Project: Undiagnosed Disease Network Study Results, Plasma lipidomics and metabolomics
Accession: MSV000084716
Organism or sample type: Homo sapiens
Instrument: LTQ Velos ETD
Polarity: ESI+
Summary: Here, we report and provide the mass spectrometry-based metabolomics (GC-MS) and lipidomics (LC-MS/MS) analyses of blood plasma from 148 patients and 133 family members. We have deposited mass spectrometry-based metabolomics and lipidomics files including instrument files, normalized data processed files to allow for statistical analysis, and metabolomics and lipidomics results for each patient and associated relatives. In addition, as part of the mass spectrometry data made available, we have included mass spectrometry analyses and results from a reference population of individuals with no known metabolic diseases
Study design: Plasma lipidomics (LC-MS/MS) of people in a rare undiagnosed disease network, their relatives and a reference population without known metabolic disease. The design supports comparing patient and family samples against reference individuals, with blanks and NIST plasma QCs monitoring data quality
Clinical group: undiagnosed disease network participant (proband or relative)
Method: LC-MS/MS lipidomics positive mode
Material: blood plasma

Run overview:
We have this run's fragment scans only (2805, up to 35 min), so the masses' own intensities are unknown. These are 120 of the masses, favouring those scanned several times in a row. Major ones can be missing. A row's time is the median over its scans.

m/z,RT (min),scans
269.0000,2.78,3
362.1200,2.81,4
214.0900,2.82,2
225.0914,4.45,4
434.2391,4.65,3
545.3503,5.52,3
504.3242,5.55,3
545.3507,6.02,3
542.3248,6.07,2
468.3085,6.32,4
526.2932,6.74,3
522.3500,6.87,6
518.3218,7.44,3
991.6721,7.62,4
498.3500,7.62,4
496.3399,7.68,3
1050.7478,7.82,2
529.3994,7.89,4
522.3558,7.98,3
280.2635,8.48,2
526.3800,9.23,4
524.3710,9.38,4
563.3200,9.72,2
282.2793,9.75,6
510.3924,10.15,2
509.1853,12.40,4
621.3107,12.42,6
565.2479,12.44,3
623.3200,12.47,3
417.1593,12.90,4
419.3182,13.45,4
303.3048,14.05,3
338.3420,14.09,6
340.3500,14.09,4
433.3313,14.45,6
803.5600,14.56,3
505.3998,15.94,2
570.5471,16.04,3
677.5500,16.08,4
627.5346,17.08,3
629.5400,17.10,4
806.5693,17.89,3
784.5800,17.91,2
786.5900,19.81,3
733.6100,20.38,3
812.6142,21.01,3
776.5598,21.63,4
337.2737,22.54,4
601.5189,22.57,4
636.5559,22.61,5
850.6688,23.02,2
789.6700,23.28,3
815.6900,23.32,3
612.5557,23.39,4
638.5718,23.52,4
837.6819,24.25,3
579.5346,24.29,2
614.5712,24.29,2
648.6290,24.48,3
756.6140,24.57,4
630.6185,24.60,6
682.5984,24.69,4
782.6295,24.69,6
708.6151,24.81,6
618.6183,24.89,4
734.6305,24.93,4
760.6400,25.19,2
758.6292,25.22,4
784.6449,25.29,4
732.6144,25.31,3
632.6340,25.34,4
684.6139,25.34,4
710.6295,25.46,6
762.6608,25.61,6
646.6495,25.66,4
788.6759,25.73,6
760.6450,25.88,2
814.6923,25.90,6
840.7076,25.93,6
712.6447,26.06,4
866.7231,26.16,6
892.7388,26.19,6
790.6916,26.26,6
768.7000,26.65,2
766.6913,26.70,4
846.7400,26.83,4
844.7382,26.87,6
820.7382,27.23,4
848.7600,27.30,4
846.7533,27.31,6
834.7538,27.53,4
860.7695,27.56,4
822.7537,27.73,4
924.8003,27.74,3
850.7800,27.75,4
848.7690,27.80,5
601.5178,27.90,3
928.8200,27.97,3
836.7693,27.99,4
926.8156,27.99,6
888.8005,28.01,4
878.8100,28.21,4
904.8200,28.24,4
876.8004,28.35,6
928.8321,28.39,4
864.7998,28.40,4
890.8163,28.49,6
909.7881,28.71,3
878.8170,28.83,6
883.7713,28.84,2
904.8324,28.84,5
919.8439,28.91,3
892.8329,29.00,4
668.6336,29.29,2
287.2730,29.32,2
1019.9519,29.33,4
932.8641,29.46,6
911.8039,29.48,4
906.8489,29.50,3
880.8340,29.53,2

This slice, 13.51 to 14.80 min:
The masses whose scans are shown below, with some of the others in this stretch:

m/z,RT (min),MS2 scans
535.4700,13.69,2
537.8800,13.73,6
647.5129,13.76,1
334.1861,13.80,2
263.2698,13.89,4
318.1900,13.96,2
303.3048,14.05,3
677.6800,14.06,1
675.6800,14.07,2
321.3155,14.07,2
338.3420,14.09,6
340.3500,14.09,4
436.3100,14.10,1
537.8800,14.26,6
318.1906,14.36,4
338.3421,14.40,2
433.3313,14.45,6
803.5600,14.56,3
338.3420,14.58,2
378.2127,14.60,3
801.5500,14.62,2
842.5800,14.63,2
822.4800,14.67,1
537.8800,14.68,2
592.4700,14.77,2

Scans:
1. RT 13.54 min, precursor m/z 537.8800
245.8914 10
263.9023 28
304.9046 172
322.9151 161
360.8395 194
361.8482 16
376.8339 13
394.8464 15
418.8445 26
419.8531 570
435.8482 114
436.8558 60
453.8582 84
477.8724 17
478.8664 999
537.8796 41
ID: Reads as inorganic or metal-containing ion. Estimated probability 0.80.

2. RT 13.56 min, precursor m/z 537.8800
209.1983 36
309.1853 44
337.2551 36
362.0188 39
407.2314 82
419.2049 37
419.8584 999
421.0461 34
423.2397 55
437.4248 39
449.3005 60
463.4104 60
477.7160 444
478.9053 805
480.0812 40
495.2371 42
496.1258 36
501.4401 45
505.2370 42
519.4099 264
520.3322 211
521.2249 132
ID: Reads as inorganic or metal-containing ion. A better scan would help confirm this. Estimated probability 0.78.

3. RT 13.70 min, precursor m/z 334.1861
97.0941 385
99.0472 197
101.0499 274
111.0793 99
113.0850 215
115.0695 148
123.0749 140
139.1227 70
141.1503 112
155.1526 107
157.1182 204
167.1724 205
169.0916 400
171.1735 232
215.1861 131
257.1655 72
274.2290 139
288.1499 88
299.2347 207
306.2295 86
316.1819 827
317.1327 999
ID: Composition C15H28NO7+; not identified further. A better scan would help confirm this.

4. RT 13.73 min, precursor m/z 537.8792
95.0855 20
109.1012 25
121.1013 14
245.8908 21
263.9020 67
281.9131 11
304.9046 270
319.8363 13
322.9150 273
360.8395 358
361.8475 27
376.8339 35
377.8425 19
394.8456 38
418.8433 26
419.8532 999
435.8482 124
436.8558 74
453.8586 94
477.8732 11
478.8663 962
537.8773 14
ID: Reads as inorganic or metal-containing ion. Estimated probability 0.80.

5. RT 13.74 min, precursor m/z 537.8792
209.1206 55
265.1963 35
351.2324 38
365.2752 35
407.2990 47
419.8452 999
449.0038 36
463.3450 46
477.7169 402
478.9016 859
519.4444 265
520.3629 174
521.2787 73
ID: Reads as inorganic or metal-containing ion. A better scan would help confirm this. Estimated probability 0.78.

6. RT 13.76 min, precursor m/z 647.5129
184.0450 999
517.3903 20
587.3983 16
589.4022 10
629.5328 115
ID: Tentative composition C35H72N2O6P+. A better scan would help confirm this.

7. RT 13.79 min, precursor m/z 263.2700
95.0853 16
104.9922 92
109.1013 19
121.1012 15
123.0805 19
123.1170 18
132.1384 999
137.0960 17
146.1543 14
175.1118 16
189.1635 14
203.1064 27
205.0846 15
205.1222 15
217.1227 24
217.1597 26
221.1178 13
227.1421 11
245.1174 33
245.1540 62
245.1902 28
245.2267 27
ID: Tentative composition C14H35N2O2+. Estimated probability 0.74.
Assigned peaks:
  132.1384 C7H18NO+

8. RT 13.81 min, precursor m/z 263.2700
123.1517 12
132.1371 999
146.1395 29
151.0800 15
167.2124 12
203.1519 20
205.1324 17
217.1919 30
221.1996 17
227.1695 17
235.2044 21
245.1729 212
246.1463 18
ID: Tentative composition C14H35N2O2+. A better scan would help confirm this.

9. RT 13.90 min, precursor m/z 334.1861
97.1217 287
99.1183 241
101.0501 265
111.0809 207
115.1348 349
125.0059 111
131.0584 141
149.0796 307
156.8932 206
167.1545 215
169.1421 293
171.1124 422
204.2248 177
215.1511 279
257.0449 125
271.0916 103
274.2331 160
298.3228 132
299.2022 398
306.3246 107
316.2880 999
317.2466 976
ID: Tentative composition C15H28NO7+. A better scan would help confirm this.

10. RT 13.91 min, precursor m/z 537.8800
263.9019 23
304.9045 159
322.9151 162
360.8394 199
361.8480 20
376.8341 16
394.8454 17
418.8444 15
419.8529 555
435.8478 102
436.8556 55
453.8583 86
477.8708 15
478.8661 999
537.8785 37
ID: Reads as inorganic or metal-containing ion. Estimated probability 0.80.

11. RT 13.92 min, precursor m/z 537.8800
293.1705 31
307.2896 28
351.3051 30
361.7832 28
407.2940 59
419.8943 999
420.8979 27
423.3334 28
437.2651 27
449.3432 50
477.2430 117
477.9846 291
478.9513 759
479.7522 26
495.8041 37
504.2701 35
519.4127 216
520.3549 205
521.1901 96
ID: Reads as inorganic or metal-containing ion. A better scan would help confirm this. Estimated probability 0.78.

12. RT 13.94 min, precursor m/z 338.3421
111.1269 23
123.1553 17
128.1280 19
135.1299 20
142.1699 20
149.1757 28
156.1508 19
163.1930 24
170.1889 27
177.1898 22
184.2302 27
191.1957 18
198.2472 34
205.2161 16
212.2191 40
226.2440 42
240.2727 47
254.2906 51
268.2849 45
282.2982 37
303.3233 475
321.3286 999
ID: Tentative composition C22H44NO+. A better scan would help confirm this. Some main peaks are unassigned, so the spectrum may be mixed.

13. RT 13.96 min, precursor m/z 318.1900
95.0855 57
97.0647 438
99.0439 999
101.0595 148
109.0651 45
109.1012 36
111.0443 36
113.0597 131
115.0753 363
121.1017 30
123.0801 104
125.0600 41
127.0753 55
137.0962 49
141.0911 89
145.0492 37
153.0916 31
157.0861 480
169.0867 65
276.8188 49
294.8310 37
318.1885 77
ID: Ion C15H28NO6+, likely [M+NH4]+ of C15H24O6; structure open. Estimated probability 0.87.
Assigned peaks:
  318.1885 C15H28NO6+ (precursor)
  169.0867 C9H13O3+
  157.0861 C8H13O3+
  141.0911 C8H13O2+
  137.0962 C9H13O+
  127.0753 C7H11O2+
  125.0600 C7H9O2+
  123.0801 C8H11O+
  115.0753 C6H11O2+
  113.0597 C6H9O2+
  109.0651 C7H9O+
  101.0595 C5H9O2+
  99.0439 C5H7O2+
  97.0647 C6H9O+
  95.0855 C7H11+
Possible structures for C15H24O6 [M+NH4]+ (probability):
  CC=COC1C(C2COC(C)(C)O2)OC2OC(C)(C)OC21: 11%
  not listed: 89%

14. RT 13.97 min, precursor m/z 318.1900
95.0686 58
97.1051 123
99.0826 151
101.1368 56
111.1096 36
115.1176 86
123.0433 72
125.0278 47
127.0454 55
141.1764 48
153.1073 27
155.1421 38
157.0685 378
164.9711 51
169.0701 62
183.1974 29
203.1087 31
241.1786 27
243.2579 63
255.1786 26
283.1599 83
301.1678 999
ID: Composition C15H28NO6+; not identified further. A better scan would help confirm this.

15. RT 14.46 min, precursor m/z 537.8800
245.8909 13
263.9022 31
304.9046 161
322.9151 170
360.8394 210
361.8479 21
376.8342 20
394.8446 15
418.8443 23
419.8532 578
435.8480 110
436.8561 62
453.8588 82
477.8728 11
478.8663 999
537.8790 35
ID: Reads as inorganic or metal-containing ion. Estimated probability 0.80.

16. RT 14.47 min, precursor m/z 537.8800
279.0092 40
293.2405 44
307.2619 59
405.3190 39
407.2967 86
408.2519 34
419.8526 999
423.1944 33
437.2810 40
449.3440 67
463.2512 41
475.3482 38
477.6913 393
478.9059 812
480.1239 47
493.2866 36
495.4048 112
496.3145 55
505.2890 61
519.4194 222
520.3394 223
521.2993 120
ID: Reads as inorganic or metal-containing ion. A better scan would help confirm this. Estimated probability 0.78.

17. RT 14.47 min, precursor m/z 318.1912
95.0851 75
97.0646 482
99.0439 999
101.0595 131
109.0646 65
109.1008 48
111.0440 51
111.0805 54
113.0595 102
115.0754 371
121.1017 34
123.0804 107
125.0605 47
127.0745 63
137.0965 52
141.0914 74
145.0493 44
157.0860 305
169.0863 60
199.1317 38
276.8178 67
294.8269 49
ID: Ion C15H28NO6+, likely [M+NH4]+ of C15H24O6; structure open. Estimated probability 0.87.
Assigned peaks:
  169.0863 C9H13O3+
  157.0860 C8H13O3+
  145.0493 C6H9O4+
  141.0914 C8H13O2+
  137.0965 C9H13O+
  127.0745 C7H11O2+
  125.0605 C7H9O2+
  123.0804 C8H11O+
  115.0754 C6H11O2+
  113.0595 C6H9O2+
  111.0805 C7H11O+
  111.0440 C6H7O2+
  109.1008 C8H13+
  109.0646 C7H9O+
  101.0595 C5H9O2+
  99.0439 C5H7O2+
  97.0646 C6H9O+
  95.0851 C7H11+
Possible structures for C15H24O6 [M+NH4]+ (probability):
  CC=COC1C(C2COC(C)(C)O2)OC2OC(C)(C)OC21: 11%
  not listed: 89%

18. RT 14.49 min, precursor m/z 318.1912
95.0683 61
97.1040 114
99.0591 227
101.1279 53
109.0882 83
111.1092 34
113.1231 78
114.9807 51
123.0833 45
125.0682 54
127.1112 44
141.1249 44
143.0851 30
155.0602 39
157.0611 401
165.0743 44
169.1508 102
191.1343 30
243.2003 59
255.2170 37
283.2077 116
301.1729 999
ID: Composition C15H28NO6+; not identified further. A better scan would help confirm this. Some main peaks are unassigned, so the spectrum may be mixed.

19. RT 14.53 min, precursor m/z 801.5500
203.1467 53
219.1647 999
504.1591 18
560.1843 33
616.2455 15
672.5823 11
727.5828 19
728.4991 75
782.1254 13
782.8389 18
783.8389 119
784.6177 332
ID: Tentative composition C48H73N4O6+. A better scan would help confirm this. Some main peaks are unassigned, so the spectrum may be mixed.

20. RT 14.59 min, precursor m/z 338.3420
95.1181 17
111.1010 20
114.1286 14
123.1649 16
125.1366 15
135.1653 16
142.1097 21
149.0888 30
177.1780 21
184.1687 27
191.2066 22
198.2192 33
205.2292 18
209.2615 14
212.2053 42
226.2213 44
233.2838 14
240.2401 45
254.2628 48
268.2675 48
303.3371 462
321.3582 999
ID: Composition C22H44NO+; not identified further. A better scan would help confirm this. Some main peaks are unassigned, so the spectrum may be mixed.

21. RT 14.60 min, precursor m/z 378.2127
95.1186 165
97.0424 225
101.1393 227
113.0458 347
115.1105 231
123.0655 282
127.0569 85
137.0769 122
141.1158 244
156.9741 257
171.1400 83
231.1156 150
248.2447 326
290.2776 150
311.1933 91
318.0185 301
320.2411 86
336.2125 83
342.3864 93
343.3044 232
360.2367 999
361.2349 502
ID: By mass alone: 123.0655 C4H11O4+.

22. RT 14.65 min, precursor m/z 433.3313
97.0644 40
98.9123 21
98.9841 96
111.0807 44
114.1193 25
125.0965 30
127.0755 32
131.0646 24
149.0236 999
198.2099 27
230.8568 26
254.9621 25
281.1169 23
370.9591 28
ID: Tentatively 2-O-(6-methylheptyl) 1-O-undecyl benzene-1,2-dicarboxylate, CCCCCCCCCCCOC(=O)c1ccccc1C(=O)OCCCCCC(C)C or a related isomer (C27H44O4, [M+H]+). Estimated probability 0.51. Likely class: Benzene and substituted derivatives.
Assigned peaks:
  149.0236 C8H5O3+
  111.0807 C7H11O+
  97.0644 C6H9O+

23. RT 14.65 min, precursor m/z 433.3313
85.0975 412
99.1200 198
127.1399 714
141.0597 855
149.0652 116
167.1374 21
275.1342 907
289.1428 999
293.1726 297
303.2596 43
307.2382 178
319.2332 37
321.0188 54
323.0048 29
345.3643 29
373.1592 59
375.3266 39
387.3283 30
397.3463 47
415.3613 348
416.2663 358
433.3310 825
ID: Tentative composition C27H45O4+. A better scan would help confirm this. Some main peaks are unassigned, so the spectrum may be mixed.

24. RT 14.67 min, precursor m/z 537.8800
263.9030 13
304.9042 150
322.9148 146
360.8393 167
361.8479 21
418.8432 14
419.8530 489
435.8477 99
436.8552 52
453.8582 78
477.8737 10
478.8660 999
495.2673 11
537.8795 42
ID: Reads as inorganic or metal-containing ion. Estimated probability 0.80.

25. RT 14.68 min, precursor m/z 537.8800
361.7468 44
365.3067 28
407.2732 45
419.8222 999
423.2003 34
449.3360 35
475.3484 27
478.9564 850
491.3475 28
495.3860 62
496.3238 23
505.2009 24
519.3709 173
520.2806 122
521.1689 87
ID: Reads as inorganic or metal-containing ion. Estimated probability 0.80.

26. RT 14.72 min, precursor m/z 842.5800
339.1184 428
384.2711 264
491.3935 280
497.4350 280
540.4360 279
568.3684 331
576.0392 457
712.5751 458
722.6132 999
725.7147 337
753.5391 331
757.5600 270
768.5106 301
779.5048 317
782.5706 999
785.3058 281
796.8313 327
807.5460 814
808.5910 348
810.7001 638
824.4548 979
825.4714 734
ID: Tentative composition C50H76N5O6+. Another ion of the same compound would help confirm this.

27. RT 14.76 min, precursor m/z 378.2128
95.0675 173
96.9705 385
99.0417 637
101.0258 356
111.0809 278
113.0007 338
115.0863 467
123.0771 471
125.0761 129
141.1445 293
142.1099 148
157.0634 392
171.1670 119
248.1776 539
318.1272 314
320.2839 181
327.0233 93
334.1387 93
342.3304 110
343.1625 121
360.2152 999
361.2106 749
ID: By mass alone: 115.0863 C5H11N2O+, 111.0809 C7H11O+.

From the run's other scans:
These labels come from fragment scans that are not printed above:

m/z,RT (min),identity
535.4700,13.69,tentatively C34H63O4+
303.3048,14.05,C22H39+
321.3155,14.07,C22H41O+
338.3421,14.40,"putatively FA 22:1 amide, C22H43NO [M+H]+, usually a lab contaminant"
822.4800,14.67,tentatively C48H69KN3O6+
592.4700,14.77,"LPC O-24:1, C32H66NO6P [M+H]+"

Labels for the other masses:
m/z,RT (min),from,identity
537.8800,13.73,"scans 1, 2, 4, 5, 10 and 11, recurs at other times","probably an inorganic or metal-containing ion (perhaps background, or a peak's tail)"
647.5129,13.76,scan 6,tentatively C35H72N2O6P+
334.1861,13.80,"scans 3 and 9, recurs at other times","probably C15H28NO7+ (perhaps background, or a peak's tail)"
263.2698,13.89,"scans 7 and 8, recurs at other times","tentatively C14H35N2O2+ (perhaps background, or a peak's tail)"
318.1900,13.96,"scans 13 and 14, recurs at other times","probably C15H24O6 [M+NH4]+ (perhaps background, or a peak's tail)"
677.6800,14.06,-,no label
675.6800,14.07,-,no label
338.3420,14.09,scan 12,tentatively C22H44NO+ (the spectrum may be mixed)
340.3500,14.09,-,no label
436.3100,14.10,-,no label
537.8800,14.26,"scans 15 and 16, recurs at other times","probably an inorganic or metal-containing ion (perhaps background, or a peak's tail)"
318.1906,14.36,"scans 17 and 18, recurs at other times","probably C15H24O6 [M+NH4]+ (perhaps background, or a peak's tail)"
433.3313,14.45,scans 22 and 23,"tentatively 2-O-(6-methylheptyl) 1-O-undecyl benzene-1,2-dicarboxylate or an isomer, C27H44O4 [M+H]+, usually a lab contaminant"
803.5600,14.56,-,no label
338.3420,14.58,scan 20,probably C22H44NO+ (the spectrum may be mixed)
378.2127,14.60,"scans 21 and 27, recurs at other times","no label (perhaps background, or a peak's tail)"
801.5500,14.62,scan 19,tentatively C48H73N4O6+ (the spectrum may be mixed)
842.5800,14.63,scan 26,tentatively C50H76N5O6+
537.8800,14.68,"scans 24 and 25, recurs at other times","probably an inorganic or metal-containing ion (perhaps background, or a peak's tail)"